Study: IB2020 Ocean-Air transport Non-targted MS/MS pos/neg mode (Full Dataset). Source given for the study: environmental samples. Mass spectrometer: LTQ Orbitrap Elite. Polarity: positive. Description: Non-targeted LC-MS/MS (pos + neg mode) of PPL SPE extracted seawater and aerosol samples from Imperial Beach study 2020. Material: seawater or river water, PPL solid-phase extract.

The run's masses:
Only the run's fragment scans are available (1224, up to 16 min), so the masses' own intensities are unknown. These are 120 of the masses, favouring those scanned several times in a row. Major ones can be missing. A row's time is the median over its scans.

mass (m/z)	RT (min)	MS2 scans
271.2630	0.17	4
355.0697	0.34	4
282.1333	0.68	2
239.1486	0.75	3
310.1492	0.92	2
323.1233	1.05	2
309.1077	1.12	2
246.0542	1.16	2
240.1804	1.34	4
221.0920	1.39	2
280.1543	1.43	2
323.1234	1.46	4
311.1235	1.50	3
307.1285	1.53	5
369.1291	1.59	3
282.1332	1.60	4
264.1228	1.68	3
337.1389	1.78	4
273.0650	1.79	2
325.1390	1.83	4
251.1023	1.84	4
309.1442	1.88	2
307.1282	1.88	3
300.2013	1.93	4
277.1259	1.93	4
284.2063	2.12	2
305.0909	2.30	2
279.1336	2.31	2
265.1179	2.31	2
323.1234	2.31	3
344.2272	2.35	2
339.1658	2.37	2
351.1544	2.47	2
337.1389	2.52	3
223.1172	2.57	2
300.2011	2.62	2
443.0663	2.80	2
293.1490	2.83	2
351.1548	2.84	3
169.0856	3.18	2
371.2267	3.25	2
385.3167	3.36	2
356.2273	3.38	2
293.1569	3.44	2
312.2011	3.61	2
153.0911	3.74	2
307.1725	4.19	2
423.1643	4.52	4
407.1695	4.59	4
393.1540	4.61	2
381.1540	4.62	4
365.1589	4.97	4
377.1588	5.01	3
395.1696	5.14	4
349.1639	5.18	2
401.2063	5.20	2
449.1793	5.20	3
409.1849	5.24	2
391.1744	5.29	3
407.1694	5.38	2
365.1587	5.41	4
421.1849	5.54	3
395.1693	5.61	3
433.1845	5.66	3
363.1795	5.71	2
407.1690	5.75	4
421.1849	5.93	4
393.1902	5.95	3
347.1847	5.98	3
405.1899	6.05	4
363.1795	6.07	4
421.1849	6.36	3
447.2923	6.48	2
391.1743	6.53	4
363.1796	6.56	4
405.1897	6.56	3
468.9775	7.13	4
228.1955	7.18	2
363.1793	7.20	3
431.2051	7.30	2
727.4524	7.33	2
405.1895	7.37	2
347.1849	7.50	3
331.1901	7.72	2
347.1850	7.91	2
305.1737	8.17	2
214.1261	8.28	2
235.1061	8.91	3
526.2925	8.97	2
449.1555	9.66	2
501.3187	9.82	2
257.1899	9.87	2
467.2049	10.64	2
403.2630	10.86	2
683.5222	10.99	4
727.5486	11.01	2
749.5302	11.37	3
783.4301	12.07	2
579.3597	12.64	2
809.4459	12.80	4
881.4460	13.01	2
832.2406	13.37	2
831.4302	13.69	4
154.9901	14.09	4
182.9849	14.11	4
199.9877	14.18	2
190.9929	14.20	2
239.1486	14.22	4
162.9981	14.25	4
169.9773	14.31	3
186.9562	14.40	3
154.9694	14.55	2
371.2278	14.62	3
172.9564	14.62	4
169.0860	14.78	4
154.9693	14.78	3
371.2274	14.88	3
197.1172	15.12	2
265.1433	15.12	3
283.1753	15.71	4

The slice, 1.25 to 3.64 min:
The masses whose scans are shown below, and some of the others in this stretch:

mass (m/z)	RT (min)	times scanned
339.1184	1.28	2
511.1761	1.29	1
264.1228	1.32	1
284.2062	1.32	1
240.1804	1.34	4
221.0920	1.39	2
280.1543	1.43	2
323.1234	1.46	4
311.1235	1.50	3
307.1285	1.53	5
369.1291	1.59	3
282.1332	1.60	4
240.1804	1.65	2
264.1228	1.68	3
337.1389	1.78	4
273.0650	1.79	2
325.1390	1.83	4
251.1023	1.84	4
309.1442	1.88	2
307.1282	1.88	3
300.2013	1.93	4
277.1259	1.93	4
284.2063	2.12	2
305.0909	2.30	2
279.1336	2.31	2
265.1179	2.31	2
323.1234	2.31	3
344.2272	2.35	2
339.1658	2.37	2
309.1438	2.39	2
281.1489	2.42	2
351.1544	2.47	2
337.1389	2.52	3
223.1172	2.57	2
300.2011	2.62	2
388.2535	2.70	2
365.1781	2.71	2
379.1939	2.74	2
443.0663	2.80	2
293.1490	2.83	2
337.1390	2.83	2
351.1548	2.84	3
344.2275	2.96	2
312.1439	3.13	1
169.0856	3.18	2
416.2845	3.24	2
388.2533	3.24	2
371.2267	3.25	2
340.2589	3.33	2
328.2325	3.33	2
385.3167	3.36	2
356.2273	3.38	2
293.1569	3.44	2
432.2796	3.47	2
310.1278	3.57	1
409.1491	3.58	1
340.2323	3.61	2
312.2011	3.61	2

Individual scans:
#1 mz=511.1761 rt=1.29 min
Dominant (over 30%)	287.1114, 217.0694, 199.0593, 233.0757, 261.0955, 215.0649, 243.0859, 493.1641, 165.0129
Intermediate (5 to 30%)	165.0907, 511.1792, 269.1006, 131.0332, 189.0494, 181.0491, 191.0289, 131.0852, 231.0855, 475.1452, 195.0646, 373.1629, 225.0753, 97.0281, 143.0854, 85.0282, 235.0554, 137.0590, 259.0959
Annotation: Ranked ion formulas (unconfirmed): C19H31N2O14+ 0.84. Losses from the precursor: H2O to 493.1641. By mass alone: 165.0907 C10H13O2+, 143.0854 C11H11+, 131.0852 C10H11+, 131.0332 C5H7O4+, 97.0281 C5H5O2+.

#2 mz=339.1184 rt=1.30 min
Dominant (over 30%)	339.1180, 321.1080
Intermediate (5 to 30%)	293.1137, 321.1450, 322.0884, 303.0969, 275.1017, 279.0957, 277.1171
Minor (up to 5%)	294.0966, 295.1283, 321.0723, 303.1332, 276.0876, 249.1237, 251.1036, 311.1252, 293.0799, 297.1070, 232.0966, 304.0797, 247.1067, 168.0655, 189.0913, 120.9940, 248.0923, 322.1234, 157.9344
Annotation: Likely formula C15H18N2O7 ([M+H]+, ion C15H19N2O7+).

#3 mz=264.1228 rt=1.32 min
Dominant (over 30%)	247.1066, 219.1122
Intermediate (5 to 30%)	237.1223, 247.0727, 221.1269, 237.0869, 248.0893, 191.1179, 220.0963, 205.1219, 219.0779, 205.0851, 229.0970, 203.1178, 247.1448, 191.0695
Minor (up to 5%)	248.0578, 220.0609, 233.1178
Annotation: Likely calcium adduct ion: CaC8H22N3O4+. Confidence 0.60.

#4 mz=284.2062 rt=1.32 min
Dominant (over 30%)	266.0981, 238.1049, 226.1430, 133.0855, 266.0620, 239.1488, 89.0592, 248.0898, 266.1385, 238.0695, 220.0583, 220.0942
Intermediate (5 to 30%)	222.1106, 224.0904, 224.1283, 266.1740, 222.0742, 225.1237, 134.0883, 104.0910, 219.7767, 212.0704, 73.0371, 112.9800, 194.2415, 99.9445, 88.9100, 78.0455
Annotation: Tentative composition C12H30NO6+.

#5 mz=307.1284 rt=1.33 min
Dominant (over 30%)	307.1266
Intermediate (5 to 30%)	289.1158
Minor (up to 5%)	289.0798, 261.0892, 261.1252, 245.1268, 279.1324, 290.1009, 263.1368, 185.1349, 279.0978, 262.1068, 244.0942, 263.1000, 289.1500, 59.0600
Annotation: Composition C15H19N2O5+; not identified further.

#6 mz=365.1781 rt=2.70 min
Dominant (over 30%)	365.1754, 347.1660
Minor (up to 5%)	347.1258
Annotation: Ranked ion formulas (unconfirmed): C21H22FN4O+ 0.62; C14H30NaO9+ 0.27; C20H29O4S+ 0.10. The first would be C21H21FN4O as [M+H]+. Losses from the precursor: H2O to 347.1660.

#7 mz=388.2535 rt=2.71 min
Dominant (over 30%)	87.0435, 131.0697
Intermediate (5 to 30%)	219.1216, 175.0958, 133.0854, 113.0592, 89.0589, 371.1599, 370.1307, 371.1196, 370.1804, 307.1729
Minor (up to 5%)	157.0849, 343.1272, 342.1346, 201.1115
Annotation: [M+NH4]+ of C16H34O9; a weak lead is Octaethylene glycol, OCCOCCOCCOCCOCCOCCOCCOCCO or something close to it. Confidence 0.64. Likely class: Organooxygen compounds.
Structure candidates for C16H34O9 [M+NH4]+, most likely first:
- 44% Octaethylene glycol, OCCOCCOCCOCCOCCOCCOCCOCCO
- 56% not listed

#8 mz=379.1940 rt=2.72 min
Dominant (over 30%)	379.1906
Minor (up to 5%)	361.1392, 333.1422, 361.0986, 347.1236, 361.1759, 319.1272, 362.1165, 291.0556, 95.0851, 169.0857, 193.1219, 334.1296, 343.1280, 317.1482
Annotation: Composition C15H32NaO9+; not identified further. This ion alone may not settle the call.

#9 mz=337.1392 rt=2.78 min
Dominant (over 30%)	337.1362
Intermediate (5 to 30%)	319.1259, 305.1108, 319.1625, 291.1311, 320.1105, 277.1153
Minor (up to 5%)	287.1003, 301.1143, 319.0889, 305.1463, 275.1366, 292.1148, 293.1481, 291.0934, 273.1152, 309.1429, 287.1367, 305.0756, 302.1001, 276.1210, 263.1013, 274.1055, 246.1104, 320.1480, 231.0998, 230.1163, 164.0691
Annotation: Tentative composition C16H21N2O6+.

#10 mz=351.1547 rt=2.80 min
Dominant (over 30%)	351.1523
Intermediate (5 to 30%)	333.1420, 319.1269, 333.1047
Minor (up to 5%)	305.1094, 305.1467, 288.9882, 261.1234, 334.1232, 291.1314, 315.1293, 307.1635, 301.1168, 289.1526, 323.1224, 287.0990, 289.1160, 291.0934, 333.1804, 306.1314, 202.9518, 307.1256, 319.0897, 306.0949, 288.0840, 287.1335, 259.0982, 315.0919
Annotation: Tentative composition C17H23N2O6+. Confidence 0.75.

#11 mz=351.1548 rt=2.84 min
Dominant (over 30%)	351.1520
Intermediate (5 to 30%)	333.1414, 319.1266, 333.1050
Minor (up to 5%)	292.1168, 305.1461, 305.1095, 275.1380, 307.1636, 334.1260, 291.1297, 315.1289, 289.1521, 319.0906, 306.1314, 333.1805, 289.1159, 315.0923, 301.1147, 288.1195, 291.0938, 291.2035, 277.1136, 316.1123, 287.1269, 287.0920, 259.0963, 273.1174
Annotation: Tentative composition C17H23N2O6+.

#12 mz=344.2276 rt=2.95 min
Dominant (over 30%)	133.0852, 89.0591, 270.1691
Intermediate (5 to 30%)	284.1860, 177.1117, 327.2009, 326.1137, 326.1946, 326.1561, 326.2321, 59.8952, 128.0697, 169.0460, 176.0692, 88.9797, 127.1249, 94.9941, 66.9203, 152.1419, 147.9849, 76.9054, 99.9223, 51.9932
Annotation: Likely heptaethylene glycol, OCCOCCOCCOCCOCCOCCOCCO (C14H30O8, [M+NH4]+). Confidence 0.77.
Structure candidates for C14H30O8 [M+NH4]+, most likely first:
- 77% heptaethylene glycol, OCCOCCOCCOCCOCCOCCOCCO
- 23% not listed

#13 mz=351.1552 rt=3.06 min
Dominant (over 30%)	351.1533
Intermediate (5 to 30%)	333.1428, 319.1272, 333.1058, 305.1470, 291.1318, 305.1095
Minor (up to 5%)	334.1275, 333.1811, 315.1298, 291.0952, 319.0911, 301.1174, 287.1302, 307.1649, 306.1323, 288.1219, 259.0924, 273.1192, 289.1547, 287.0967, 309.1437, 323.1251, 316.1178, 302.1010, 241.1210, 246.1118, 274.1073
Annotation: Tentative composition C17H23N2O6+. Confidence 0.75.

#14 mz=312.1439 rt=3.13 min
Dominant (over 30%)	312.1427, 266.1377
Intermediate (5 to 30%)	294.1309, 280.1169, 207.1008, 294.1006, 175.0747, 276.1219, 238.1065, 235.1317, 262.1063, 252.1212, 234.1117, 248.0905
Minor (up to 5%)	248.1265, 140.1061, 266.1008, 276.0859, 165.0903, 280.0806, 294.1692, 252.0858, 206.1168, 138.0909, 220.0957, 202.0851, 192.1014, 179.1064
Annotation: Likely formula C15H21NO6 ([M+H]+, ion C15H22NO6+). Confidence 0.89.
Structure candidates for C15H21NO6 [M+H]+, most likely first:
- 22% Domoic acid, CC(=CC=CC(C)C(=O)O)C1CNC(C(=O)O)C1CC(=O)O
- 78% not listed

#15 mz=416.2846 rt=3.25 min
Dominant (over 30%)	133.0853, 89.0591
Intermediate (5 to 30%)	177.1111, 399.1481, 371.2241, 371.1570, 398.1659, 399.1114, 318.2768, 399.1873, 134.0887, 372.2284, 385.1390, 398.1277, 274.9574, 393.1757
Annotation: Tentative composition C18H42NO9+. Confidence 0.70.

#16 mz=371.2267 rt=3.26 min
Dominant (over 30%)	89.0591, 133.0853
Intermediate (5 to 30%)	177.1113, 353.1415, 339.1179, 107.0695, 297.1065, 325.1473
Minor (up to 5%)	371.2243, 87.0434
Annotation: Tentatively Octaethylene glycol, OCCOCCOCCOCCOCCOCCOCCOCCO (C16H34O9, [M+H]+). A better scan would help confirm this. Confidence 0.62.
Structure candidates for C16H34O9 [M+H]+, most likely first:
- 62% Octaethylene glycol, OCCOCCOCCOCCOCCOCCOCCOCCO
- 38% not listed

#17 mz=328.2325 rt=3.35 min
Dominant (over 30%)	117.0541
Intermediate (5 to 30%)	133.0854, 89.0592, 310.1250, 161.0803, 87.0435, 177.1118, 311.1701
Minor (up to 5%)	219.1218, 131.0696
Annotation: Tentative composition C14H34NO7+. Confidence 0.54.

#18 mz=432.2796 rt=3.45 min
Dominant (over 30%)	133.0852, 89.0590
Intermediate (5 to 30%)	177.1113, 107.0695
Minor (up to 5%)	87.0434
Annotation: Likely Nonaethylene glycol, OCCOCCOCCOCCOCCOCCOCCOCCOCCO (C18H38O10, [M+NH4]+). Confidence 0.88. Likely class: Organooxygen compounds.
Structure candidates for C18H38O10 [M+NH4]+, most likely first:
- 88% Nonaethylene glycol, OCCOCCOCCOCCOCCOCCOCCOCCOCCO
- 12% not listed

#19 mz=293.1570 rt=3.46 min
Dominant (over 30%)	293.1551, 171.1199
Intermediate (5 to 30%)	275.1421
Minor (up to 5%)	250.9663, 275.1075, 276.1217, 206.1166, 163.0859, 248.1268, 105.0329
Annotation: Ranked ion formulas (unconfirmed): C17H25O2S+ 0.09.

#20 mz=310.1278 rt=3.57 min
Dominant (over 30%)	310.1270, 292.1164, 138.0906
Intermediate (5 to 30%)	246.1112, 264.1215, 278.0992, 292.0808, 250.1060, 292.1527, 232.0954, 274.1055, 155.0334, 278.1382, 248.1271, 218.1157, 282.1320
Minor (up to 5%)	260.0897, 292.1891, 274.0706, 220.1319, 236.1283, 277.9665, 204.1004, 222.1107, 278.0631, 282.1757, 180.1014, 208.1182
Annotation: Composition C15H20NO6+; not identified further. Confidence 1.00.

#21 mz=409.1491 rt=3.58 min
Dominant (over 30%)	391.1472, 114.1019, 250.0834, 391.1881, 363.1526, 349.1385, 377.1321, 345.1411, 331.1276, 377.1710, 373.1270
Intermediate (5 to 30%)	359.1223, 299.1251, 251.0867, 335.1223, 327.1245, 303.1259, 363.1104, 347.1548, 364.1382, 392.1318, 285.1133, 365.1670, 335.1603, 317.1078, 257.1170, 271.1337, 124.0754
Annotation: Losses from the precursor: 2 H2O to 373.1270. By mass alone: 124.0754 C7H10NO+, 114.1019 C5H12N3+.

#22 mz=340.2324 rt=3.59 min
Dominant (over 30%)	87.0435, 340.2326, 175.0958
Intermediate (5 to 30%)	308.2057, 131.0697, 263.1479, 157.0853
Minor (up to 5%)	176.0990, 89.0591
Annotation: Tentative composition C15H34NO7+. A better scan would help confirm this. Confidence 0.75.

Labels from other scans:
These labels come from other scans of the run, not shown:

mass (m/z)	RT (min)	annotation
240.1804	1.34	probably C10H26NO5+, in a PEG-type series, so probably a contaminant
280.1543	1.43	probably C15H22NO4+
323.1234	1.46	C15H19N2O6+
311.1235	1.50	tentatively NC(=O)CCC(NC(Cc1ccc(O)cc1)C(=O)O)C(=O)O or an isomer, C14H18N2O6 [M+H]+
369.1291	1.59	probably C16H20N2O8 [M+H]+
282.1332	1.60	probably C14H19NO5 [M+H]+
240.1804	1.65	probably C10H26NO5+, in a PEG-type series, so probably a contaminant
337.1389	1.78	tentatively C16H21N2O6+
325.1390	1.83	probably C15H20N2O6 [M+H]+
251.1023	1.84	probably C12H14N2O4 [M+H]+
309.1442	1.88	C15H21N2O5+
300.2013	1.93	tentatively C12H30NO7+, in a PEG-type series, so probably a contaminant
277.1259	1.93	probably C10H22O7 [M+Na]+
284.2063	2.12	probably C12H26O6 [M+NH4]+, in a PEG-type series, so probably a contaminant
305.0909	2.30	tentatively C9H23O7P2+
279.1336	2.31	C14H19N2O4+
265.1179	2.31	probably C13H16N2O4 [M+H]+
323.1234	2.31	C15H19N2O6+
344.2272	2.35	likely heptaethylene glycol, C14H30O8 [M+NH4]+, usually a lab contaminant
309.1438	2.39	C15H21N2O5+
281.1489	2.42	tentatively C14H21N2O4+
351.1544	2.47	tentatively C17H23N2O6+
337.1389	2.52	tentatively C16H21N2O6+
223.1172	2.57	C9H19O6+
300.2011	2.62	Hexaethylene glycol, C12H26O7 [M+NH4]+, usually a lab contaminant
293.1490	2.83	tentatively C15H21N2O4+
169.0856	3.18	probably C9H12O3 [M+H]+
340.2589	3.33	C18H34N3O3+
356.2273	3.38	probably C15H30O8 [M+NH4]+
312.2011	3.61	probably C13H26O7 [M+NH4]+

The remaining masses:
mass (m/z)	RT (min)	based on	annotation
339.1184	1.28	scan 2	probably C15H18N2O7 [M+H]+
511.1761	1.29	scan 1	no label
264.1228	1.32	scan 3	probably a calcium adduct ion
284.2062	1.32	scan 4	tentatively C12H30NO6+, in a PEG-type series, so probably a contaminant
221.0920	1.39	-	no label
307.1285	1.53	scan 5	probably C15H19N2O5+
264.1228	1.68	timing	probably [M+H-H2O]+ of the molecule that gives 282.1332 (C14H19NO5)
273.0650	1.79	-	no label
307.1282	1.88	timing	probably [M+H-H2O]+ of the molecule that gives 325.1390 (C15H20N2O6)
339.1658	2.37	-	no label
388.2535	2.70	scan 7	tentatively Octaethylene glycol or an isomer, C16H34O9 [M+NH4]+, usually a lab contaminant
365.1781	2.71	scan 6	no label
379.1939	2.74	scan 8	probably C15H32NaO9+
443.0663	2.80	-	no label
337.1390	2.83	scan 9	tentatively C16H21N2O6+
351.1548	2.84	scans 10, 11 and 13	tentatively C17H23N2O6+
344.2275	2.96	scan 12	likely heptaethylene glycol, C14H30O8 [M+NH4]+, usually a lab contaminant
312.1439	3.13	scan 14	probably C15H21NO6 [M+H]+
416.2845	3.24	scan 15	tentatively C18H42NO9+, in a PEG-type series, so probably a contaminant
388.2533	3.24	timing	probably [M+NH4]+ of the molecule that gives 371.2267 (tentatively Octaethylene glycol), usually a lab contaminant
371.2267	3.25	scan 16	tentatively Octaethylene glycol, C16H34O9 [M+H]+, usually a lab contaminant
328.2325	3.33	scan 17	tentatively C14H34NO7+, in a PEG-type series, so probably a contaminant
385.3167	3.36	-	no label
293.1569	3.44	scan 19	no label
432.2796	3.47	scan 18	likely Nonaethylene glycol, C18H38O10 [M+NH4]+, usually a lab contaminant
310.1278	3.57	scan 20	C15H20NO6+
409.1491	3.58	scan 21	no label
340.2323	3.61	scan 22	tentatively C15H34NO7+

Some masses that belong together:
- At 1.60 min, 2 masses probably come from one molecule, C14H19NO5: 282.1332 [M+H]+ and 264.1228 [M+H-H2O]+.
- At 1.83 min, 2 masses probably come from one molecule, C15H20N2O6: 325.1390 [M+H]+ and 307.1282 [M+H-H2O]+.
- At 3.25 min, 2 masses probably come from one molecule, tentatively Octaethylene glycol (C16H34O9), usually a lab contaminant: 371.2267 [M+H]+ and 388.2533 [M+NH4]+.